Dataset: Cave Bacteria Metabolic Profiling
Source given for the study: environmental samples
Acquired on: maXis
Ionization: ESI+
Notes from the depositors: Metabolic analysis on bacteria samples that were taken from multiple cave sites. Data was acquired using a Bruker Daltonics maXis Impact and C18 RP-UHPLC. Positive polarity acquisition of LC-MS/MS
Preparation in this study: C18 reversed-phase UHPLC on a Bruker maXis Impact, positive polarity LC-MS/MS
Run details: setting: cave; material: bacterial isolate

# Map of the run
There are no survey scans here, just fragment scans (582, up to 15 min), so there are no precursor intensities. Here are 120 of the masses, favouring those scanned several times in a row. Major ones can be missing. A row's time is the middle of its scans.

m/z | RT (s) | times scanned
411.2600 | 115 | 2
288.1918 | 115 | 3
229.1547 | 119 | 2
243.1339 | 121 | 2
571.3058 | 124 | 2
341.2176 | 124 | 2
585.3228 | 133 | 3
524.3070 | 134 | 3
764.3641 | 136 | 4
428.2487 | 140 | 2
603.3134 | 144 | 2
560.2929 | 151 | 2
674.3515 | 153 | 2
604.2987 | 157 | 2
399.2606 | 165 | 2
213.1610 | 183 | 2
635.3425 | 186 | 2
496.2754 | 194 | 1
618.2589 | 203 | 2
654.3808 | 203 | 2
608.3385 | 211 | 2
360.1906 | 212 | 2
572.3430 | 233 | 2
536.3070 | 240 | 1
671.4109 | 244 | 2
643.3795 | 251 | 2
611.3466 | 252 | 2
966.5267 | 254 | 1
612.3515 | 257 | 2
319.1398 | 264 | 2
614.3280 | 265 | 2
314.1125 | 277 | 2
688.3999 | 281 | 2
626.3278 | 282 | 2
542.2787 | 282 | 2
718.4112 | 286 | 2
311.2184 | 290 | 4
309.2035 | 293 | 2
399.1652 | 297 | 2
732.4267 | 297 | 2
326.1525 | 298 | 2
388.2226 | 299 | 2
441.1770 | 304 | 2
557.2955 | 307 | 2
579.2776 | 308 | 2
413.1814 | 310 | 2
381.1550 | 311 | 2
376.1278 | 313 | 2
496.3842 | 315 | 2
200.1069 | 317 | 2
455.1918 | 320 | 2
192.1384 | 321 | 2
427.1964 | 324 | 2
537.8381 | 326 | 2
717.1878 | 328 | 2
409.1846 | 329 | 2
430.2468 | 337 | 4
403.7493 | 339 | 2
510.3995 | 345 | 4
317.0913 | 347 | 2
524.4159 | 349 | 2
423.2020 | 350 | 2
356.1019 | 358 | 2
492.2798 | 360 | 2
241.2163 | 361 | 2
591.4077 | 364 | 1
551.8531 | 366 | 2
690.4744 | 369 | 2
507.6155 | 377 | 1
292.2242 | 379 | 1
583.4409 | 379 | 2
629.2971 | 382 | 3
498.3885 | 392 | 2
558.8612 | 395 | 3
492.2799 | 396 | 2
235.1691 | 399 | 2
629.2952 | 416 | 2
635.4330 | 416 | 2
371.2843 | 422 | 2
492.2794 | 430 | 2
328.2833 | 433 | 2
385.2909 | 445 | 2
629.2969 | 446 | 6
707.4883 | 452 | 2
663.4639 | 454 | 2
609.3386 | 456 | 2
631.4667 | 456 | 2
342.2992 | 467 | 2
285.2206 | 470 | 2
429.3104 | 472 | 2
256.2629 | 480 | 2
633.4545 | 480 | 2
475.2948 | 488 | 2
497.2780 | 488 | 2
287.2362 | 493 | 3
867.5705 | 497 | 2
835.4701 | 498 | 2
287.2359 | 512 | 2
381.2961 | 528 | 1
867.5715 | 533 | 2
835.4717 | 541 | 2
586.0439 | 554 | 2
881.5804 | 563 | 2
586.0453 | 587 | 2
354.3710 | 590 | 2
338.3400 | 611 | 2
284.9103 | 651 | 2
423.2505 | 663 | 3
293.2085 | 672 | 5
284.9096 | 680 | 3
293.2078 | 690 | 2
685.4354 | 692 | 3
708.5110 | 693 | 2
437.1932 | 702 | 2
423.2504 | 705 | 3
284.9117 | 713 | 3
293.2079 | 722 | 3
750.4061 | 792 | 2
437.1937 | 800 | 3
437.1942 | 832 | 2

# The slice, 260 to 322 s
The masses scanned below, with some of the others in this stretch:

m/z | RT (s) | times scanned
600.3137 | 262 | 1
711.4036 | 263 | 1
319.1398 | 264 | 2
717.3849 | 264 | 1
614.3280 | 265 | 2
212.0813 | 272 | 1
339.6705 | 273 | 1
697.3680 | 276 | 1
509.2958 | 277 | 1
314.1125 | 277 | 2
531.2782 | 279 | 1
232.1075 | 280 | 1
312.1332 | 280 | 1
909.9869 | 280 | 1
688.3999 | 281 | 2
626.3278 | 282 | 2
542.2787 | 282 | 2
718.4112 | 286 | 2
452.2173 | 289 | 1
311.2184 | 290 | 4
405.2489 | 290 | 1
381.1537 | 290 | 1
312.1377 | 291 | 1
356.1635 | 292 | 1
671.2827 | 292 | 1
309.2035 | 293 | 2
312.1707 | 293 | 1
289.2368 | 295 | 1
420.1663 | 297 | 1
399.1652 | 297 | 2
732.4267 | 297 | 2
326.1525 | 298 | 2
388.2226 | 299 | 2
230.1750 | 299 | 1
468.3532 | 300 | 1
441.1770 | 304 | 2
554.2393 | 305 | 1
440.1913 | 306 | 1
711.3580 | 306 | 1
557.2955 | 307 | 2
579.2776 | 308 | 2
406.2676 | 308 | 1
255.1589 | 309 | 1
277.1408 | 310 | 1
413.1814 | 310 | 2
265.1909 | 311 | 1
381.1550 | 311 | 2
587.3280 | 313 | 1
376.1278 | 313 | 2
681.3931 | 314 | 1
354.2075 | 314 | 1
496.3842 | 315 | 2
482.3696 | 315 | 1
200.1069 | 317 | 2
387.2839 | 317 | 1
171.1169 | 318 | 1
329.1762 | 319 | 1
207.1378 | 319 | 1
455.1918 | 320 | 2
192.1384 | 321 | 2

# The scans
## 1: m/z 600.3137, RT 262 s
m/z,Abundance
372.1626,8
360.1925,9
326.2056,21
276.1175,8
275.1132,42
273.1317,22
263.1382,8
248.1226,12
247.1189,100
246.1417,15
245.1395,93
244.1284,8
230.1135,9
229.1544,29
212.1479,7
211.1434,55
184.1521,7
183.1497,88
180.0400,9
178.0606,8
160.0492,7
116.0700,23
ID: Best ion formula, uncertain: C29H42N7O7+. Confidence 0.62.
Fragment ions: 116.0700 C5H10NO2+; 178.0606 C8H8N3O2+; 180.0400 C7H6N3O3+; 183.1497 C10H19N2O+; 211.1434 C11H19N2O2+; 229.1544 C11H21N2O3+

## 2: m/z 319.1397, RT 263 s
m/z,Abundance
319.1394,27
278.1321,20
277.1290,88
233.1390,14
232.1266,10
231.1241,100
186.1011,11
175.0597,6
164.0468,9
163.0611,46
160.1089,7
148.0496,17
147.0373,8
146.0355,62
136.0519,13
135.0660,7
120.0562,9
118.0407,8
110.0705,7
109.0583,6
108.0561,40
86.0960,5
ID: Ion C15H19N4O4+, likely [M+H]+ of C15H18N4O4; structure open. Confidence 0.83.
Fragment ions: 86.0960 C5H12N+; 108.0561 C5H6N3+; 110.0705 C5H8N3+; 118.0407 C6H4N3+; 120.0562 C6H6N3+; 146.0355 C7H4N3O+; 148.0496 C7H6N3O+; 160.1089 C6H14N3O2+; 163.0611 C7H7N4O+; 175.0597 C8H7N4O+; 186.1011 C11H12N3+; 231.1241 C12H15N4O+ (C3H4O3 lost); 233.1390 C12H17N4O+ (C3H2O3 lost); 277.1290 C13H17N4O3+ (C2H2O lost); 319.1394 precursor

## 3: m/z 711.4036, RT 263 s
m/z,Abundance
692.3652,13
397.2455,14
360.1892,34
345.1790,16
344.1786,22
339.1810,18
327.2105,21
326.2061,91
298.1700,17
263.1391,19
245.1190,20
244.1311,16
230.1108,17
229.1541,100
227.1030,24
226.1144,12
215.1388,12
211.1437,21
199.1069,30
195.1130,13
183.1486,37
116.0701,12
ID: Low-mass fragments fit 116.0701 C5H10NO2+. No formula scored well. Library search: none.

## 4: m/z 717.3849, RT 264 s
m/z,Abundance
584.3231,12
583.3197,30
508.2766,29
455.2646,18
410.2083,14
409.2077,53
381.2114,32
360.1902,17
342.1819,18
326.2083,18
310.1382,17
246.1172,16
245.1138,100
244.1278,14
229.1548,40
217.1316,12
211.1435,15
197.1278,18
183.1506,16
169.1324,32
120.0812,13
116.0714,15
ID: Low-mass fragments fit 116.0714 C5H10NO2+. No formula scored well. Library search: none.

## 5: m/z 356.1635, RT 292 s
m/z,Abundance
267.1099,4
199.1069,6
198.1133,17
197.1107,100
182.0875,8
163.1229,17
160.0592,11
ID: Formula candidates: C16H26N3O4S+ 0.09. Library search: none.

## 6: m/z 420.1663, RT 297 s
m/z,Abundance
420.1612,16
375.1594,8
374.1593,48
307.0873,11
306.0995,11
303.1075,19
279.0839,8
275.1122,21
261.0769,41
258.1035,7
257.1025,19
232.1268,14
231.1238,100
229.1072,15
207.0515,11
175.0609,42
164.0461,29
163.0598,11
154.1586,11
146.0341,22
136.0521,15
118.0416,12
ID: Ion C22H22N5O4+, likely [M+H]+ of C22H21N5O4; structure open. Confidence 0.81.
Fragment ions: 146.0341 C7H4N3O+; 163.0598 C7H7N4O+; 164.0461 C7H6N3O2+; 175.0609 C8H7N4O+; 207.0515 C8H7N4O3+; 229.1072 C12H13N4O+; 231.1238 C12H15N4O+; 257.1025 C13H13N4O2+; 261.0769 C15H9N4O+; 275.1122 C13H15N4O3+; 303.1075 C14H15N4O4+; 307.0873 C21H11N2O+; 374.1593 C21H20N5O2+ (CH2O2 lost)

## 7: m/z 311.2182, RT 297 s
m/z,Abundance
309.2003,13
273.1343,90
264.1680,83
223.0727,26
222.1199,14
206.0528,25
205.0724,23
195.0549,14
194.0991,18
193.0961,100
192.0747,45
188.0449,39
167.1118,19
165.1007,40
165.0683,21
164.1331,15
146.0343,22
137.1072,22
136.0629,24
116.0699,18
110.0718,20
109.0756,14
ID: Ion formula C16H32NaO4+; adduct and structure open. This ion alone may not settle the call. Some main peaks are unassigned, so the spectrum may be mixed.

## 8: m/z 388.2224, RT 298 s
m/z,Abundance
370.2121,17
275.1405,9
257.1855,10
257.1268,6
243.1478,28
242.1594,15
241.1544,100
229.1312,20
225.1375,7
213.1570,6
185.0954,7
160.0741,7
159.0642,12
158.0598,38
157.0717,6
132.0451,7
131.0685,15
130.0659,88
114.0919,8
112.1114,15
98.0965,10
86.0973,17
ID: Best ion formula, uncertain: C21H30N3O4+. A better scan would help confirm this. Confidence 0.73.
Fragment ions: 86.0973 C5H12N+; 98.0965 C6H12N+; 112.1114 C7H14N+; 114.0919 C6H12NO+; 130.0659 C9H8N+; 132.0451 C8H6NO+; 158.0598 C10H8NO+; 160.0741 C10H10NO+; 185.0954 C13H13O+; 225.1375 C15H17N2+; 241.1544 C12H21N2O3+; 243.1478 C15H19N2O+; 257.1268 C15H17N2O2+; 257.1855 C13H25N2O3+; 370.2121 C21H28N3O3+ (H2O lost)

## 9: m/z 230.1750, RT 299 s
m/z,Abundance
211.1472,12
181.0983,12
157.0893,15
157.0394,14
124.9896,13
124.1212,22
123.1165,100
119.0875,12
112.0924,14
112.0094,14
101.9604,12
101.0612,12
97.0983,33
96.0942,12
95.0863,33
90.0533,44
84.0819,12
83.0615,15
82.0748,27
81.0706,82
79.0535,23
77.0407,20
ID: Ion C12H24NO3+, likely [M+H]+ of C12H23NO3; structure open. Confidence 0.80.
Fragment ions: 79.0535 C6H7+; 81.0706 C6H9+; 84.0819 C5H10N+; 90.0533 C3H8NO2+; 95.0863 C7H11+; 101.0612 C5H9O2+; 119.0875 C9H11+; 123.1165 C9H15+

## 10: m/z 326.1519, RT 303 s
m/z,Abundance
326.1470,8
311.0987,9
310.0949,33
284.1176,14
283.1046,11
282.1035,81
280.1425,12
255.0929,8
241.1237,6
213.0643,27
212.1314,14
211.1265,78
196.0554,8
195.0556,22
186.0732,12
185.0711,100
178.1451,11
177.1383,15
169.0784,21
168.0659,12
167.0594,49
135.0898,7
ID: Ion C18H20N3O3+, likely [M+H]+ of C18H19N3O3; structure open. A better scan would help confirm this. Confidence 0.87.
Fragment ions: 167.0594 C11H7N2+; 168.0659 C8H10NO3+; 185.0711 C11H9N2O+; 195.0556 C12H7N2O+; 213.0643 C12H9N2O2+; 241.1237 C16H17O2+ (C2H3N3O lost); 255.0929 C18H11N2+; 280.1425 C17H18N3O+ (CH2O2 lost); 326.1470 precursor

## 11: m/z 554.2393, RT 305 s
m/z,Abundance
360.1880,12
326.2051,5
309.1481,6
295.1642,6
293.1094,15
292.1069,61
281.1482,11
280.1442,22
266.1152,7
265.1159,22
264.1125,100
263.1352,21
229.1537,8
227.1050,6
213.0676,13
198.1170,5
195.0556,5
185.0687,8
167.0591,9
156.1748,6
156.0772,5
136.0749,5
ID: Best ion formula, uncertain: C31H32N5O5+. Confidence 0.53.
Fragment ions: 136.0749 C8H10NO+; 156.0772 C6H10N3O2+; 167.0591 C11H7N2+; 195.0556 C12H7N2O+; 229.1537 C11H21N2O3+; 263.1352 C9H19N4O5+; 264.1125 C16H14N3O+; 280.1442 C17H18N3O+; 281.1482 C14H21N2O4+; 295.1642 C15H23N2O4+

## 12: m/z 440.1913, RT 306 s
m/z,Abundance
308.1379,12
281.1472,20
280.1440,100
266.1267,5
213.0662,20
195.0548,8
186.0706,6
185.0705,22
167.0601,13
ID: Ion C22H26N5O5+, likely [M+H]+ of C22H25N5O5; structure open. Confidence 0.78.
Possible structures for C22H25N5O5 [M+H]+ (probability): CC(C)CC(NC(=O)c1cc2c(cn1)[nH]c1ccccc12)C(=O)NC(CC(N)=O)C(=O)O (in silico) (18%); none of these (82%)
Fragment ions: 167.0601 C11H7N2+; 185.0705 C11H9N2O+; 195.0548 C12H7N2O+; 213.0662 C12H9N2O2+; 280.1440 C17H18N3O+

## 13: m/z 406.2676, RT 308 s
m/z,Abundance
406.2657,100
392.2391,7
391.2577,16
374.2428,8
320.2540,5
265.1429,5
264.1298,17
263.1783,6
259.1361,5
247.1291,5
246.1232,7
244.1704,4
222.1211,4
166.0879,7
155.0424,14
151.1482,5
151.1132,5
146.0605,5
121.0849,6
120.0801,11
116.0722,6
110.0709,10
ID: Precursor loses CH4O to 374.2428. Low-mass fragments fit 121.0849 C5H13O3+, 116.0722 C5H10NO2+. No formula scored well. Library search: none.

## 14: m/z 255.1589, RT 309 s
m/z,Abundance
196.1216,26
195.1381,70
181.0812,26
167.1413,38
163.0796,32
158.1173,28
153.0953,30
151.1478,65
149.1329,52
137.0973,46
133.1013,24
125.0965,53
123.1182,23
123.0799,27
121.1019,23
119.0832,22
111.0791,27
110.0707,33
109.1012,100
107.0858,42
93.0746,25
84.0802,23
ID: Precursor loses C2H4O2 to 195.1381, C5H8O4 to 123.1182, C6H10O4 to 109.1012. Low-mass fragments fit 123.1182 C9H15+, 121.1019 C9H13+, 84.0802 C5H10N+. Commonly read as 84.0802 (lysine or pipecolate immonium), though other structures fit. No formula scored well. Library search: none.

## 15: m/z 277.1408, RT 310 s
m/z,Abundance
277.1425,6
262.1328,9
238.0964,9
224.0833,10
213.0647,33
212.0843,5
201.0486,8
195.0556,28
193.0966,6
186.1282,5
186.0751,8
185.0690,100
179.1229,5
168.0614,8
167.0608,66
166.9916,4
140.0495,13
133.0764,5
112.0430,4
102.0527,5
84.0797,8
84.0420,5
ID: Best ion formula, uncertain: C14H22NaO4+. This ion alone may not settle the call. Some main peaks are unassigned, so the spectrum may be mixed.

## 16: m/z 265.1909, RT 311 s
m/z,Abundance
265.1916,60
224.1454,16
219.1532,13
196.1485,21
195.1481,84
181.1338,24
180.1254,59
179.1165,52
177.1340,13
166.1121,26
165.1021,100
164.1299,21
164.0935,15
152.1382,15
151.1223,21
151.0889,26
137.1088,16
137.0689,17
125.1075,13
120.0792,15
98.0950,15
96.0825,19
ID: Best ion formula, uncertain: C15H25N2O2+. Confidence 0.79.
Fragment ions: 96.0825 C6H10N+; 98.0950 C6H12N+; 120.0792 C8H10N+; 125.1075 C7H13N2+; 137.1088 C8H13N2+; 151.1223 C9H15N2+; 165.1021 C9H13N2O+; 179.1165 C10H15N2O+ (C5H10O lost); 181.1338 C10H17N2O+ (C5H8O lost); 195.1481 C11H19N2O+ (C4H6O lost); 265.1916 precursor

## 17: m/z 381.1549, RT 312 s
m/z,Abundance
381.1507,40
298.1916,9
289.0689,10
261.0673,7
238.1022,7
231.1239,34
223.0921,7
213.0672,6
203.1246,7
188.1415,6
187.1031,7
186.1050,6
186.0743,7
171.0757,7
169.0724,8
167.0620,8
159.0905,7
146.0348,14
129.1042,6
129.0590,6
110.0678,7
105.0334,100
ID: Low-mass fragments fit 129.1042 C6H13N2O+. No formula scored well. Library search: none.

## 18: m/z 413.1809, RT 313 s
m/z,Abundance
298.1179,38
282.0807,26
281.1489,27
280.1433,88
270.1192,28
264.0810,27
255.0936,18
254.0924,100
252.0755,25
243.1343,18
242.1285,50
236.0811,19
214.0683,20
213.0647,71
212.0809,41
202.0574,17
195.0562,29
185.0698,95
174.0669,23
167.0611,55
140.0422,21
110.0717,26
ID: Ion C21H25N4O5+, likely [M+H]+ of C21H24N4O5; structure open. A better scan would help confirm this. Confidence 0.73.
Fragment ions: 110.0717 C5H8N3+; 167.0611 C11H7N2+; 174.0669 C9H8N3O+; 185.0698 C11H9N2O+; 195.0562 C12H7N2O+; 212.0809 C12H10N3O+; 213.0647 C12H9N2O2+; 236.0811 C14H10N3O+; 242.1285 C14H16N3O+; 252.0755 C14H10N3O2+; 254.0924 C14H12N3O2+; 280.1433 C17H18N3O+; 298.1179 C16H16N3O3+

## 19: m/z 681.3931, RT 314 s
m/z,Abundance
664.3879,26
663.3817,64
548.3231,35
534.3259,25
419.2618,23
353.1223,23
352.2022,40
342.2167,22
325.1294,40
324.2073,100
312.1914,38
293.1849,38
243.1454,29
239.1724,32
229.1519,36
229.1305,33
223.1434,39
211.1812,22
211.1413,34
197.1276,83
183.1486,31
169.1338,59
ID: Precursor loses H2O to 663.3817. No formula scored well. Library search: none.

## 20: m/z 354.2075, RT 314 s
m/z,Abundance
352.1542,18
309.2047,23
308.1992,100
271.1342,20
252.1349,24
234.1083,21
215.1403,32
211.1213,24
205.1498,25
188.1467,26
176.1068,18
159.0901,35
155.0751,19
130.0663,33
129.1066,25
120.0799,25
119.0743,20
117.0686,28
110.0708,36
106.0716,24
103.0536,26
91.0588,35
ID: Best ion formula, uncertain: C22H28NO3+. Some main peaks are unassigned, so the spectrum may be mixed.

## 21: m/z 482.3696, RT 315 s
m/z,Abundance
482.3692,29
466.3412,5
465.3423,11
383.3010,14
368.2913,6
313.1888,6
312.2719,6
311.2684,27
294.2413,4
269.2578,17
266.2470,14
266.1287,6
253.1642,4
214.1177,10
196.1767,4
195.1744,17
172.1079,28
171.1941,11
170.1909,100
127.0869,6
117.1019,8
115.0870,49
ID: Ion C25H48N5O4+, likely [M+H]+ of C25H47N5O4; structure open. Confidence 0.98. Class: Carboxylic acids and derivatives.
Possible structures for C25H47N5O4 [M+H]+ (probability): Rhodopeptin C1, CCC(C)CCCCCCC1CC(=O)NCC(=O)NC(CCCN)C(=O)NC(C(C)C)C(=O)N1 (12%); none of these (88%)
Fragment ions: 115.0870 C5H11N2O+; 117.1019 C5H13N2O+; 127.0869 C6H11N2O+; 170.1909 C11H24N+; 172.1079 C7H14N3O2+; 195.1744 C13H23O+; 214.1177 C9H16N3O3+; 253.1642 C12H21N4O2+; 266.2470 C17H32NO+; 269.2578 C16H33N2O+; 311.2684 C18H35N2O2+; 313.1888 C14H25N4O4+; 368.2913 C20H38N3O3+; 383.3010 C20H39N4O3+ (C5H9NO lost); 465.3423 C25H45N4O4+ (NH3 lost); 466.3412 C24H44N5O4+ (CH4 lost); 482.3692 precursor

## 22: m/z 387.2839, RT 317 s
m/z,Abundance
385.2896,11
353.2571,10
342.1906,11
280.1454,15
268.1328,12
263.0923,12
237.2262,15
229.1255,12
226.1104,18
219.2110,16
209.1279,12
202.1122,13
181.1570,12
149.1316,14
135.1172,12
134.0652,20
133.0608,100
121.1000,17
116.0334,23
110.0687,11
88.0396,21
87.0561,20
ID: Best ion formula, uncertain: C20H39N2O5+. Confidence 0.89. Class: Carboxylic acids and derivatives.
Fragment ions: 87.0561 C3H7N2O+; 88.0396 C3H6NO2+; 116.0334 C4H6NO3+; 121.1000 C9H13+; 133.0608 C4H9N2O3+; 135.1172 C10H15+; 149.1316 C11H17+; 181.1570 C12H21O+; 209.1279 C11H17N2O2+; 219.2110 C16H27+

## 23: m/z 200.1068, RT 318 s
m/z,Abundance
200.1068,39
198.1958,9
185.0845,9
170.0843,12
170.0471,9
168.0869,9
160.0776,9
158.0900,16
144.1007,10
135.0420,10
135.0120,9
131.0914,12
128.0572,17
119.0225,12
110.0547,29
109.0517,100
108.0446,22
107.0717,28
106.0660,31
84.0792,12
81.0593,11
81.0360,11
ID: Ion C13H14NO+, likely [M+H]+ of C13H13NO; structure open. Confidence 0.85.
Fragment ions: 84.0792 C5H10N+; 106.0660 C7H8N+ (C6H6O lost); 108.0446 C6H6NO+ (C7H8 lost); 160.0776 C10H10NO+ (C3H4 lost); 200.1068 precursor

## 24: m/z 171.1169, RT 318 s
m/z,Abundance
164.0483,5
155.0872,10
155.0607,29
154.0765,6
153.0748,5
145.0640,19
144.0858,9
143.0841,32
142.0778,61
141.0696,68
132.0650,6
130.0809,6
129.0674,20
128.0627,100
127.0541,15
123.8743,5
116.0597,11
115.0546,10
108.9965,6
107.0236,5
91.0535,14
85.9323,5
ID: Ion formula C13H15+; adduct and structure open. Confidence 1.00.
Fragment ions: 91.0535 C7H7+ (C6H8 lost); 115.0546 C9H7+ (C4H8 lost); 127.0541 C10H7+ (C3H8 lost); 141.0696 C11H9+ (C2H6 lost); 143.0841 C11H11+ (C2H4 lost); 155.0872 C12H11+ (CH4 lost)

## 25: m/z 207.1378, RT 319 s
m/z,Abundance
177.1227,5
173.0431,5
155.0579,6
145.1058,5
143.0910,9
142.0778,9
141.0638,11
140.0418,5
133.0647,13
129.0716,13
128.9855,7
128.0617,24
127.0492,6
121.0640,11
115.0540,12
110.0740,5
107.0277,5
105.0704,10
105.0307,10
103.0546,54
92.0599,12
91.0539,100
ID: Ion C13H19O2+, likely [M+H]+ of C13H18O2; structure open. Confidence 0.81.
Possible structures for C13H18O2 [M+H]+ (probability): 2,4,6-Trimethyl-4-phenyl-1,3-dioxane, CC1CC(C)(c2ccccc2)OC(C)O1 (9%); 2,4,5-trimethyl-4-phenyl-1,3-dioxane, CC1OCC(C)C(C)(c2ccccc2)O1 (4%); none of these (87%)
Fragment ions: 91.0539 C7H7+; 103.0546 C8H7+; 105.0704 C8H9+; 121.0640 C8H9O+ (C5H10O lost); 129.0716 C10H9+; 133.0647 C9H9O+ (C4H10O lost)

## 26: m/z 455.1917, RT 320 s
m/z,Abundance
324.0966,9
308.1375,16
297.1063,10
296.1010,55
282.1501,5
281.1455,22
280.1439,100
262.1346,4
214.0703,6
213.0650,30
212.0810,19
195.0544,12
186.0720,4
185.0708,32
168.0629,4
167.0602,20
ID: Best ion formula, uncertain: C23H27N4O6+. Confidence 0.53.
Fragment ions: 167.0602 C11H7N2+; 185.0708 C11H9N2O+; 195.0544 C12H7N2O+; 212.0810 C12H10N3O+; 213.0650 C12H9N2O2+; 262.1346 C17H16N3+; 280.1439 C17H18N3O+; 296.1010 C16H14N3O3+; 308.1375 C18H18N3O2+; 324.0966 C17H14N3O4+

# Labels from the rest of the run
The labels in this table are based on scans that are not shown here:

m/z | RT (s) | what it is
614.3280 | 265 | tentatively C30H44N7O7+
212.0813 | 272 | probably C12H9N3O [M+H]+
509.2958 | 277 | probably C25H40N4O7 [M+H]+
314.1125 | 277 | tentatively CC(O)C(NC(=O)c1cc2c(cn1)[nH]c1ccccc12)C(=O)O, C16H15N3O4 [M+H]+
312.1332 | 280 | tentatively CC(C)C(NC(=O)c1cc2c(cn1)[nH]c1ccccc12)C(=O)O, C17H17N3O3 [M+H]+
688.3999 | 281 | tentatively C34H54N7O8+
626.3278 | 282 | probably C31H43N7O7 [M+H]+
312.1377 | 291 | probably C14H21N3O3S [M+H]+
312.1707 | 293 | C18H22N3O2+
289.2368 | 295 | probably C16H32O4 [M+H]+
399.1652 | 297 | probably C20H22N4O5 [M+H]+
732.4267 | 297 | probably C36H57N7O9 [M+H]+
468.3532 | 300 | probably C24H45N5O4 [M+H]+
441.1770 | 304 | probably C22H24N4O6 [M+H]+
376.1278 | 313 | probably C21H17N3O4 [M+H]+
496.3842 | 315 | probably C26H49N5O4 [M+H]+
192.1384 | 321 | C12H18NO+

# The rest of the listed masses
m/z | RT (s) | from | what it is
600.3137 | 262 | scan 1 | tentatively C29H42N7O7+
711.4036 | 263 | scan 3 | not assigned
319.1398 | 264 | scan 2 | probably C15H18N4O4 [M+H]+
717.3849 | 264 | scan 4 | not assigned
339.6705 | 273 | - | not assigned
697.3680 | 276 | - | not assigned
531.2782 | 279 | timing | probably [M+Na]+ of the molecule that gives 509.2958 (C25H40N4O7)
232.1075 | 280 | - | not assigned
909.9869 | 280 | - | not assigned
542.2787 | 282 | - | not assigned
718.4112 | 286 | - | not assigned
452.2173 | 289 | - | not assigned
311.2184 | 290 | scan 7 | probably C16H32NaO4+ (the spectrum may be mixed)
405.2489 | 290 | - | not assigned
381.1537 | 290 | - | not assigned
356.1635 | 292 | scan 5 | not assigned
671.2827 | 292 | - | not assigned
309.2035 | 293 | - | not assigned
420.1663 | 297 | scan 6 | probably C22H21N5O4 [M+H]+
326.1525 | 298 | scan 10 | probably C18H19N3O3 [M+H]+
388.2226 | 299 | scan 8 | tentatively C21H30N3O4+
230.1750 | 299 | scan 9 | probably C12H23NO3 [M+H]+
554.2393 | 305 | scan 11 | tentatively C31H32N5O5+
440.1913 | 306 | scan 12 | probably C22H25N5O5 [M+H]+
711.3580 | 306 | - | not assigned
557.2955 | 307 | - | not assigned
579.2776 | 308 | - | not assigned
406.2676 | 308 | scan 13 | not assigned
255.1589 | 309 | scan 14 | not assigned
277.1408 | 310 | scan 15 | tentatively C14H22NaO4+ (the spectrum may be mixed)
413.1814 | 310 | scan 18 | probably C21H24N4O5 [M+H]+
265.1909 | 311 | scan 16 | tentatively C15H25N2O2+
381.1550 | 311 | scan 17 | not assigned
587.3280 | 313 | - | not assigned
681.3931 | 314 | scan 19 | not assigned
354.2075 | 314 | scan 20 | tentatively C22H28NO3+ (the spectrum may be mixed)
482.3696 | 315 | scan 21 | probably C25H47N5O4 [M+H]+
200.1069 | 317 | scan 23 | probably C13H13NO [M+H]+
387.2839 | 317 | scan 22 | tentatively C20H39N2O5+
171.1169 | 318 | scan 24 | C13H15+
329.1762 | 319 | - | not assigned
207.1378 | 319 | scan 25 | probably C13H18O2 [M+H]+
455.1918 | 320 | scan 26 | tentatively C23H27N4O6+

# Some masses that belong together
- At 277 s, 2 masses probably come from one molecule, C25H40N4O7: 509.2958 [M+H]+ and 531.2782 [M+Na]+.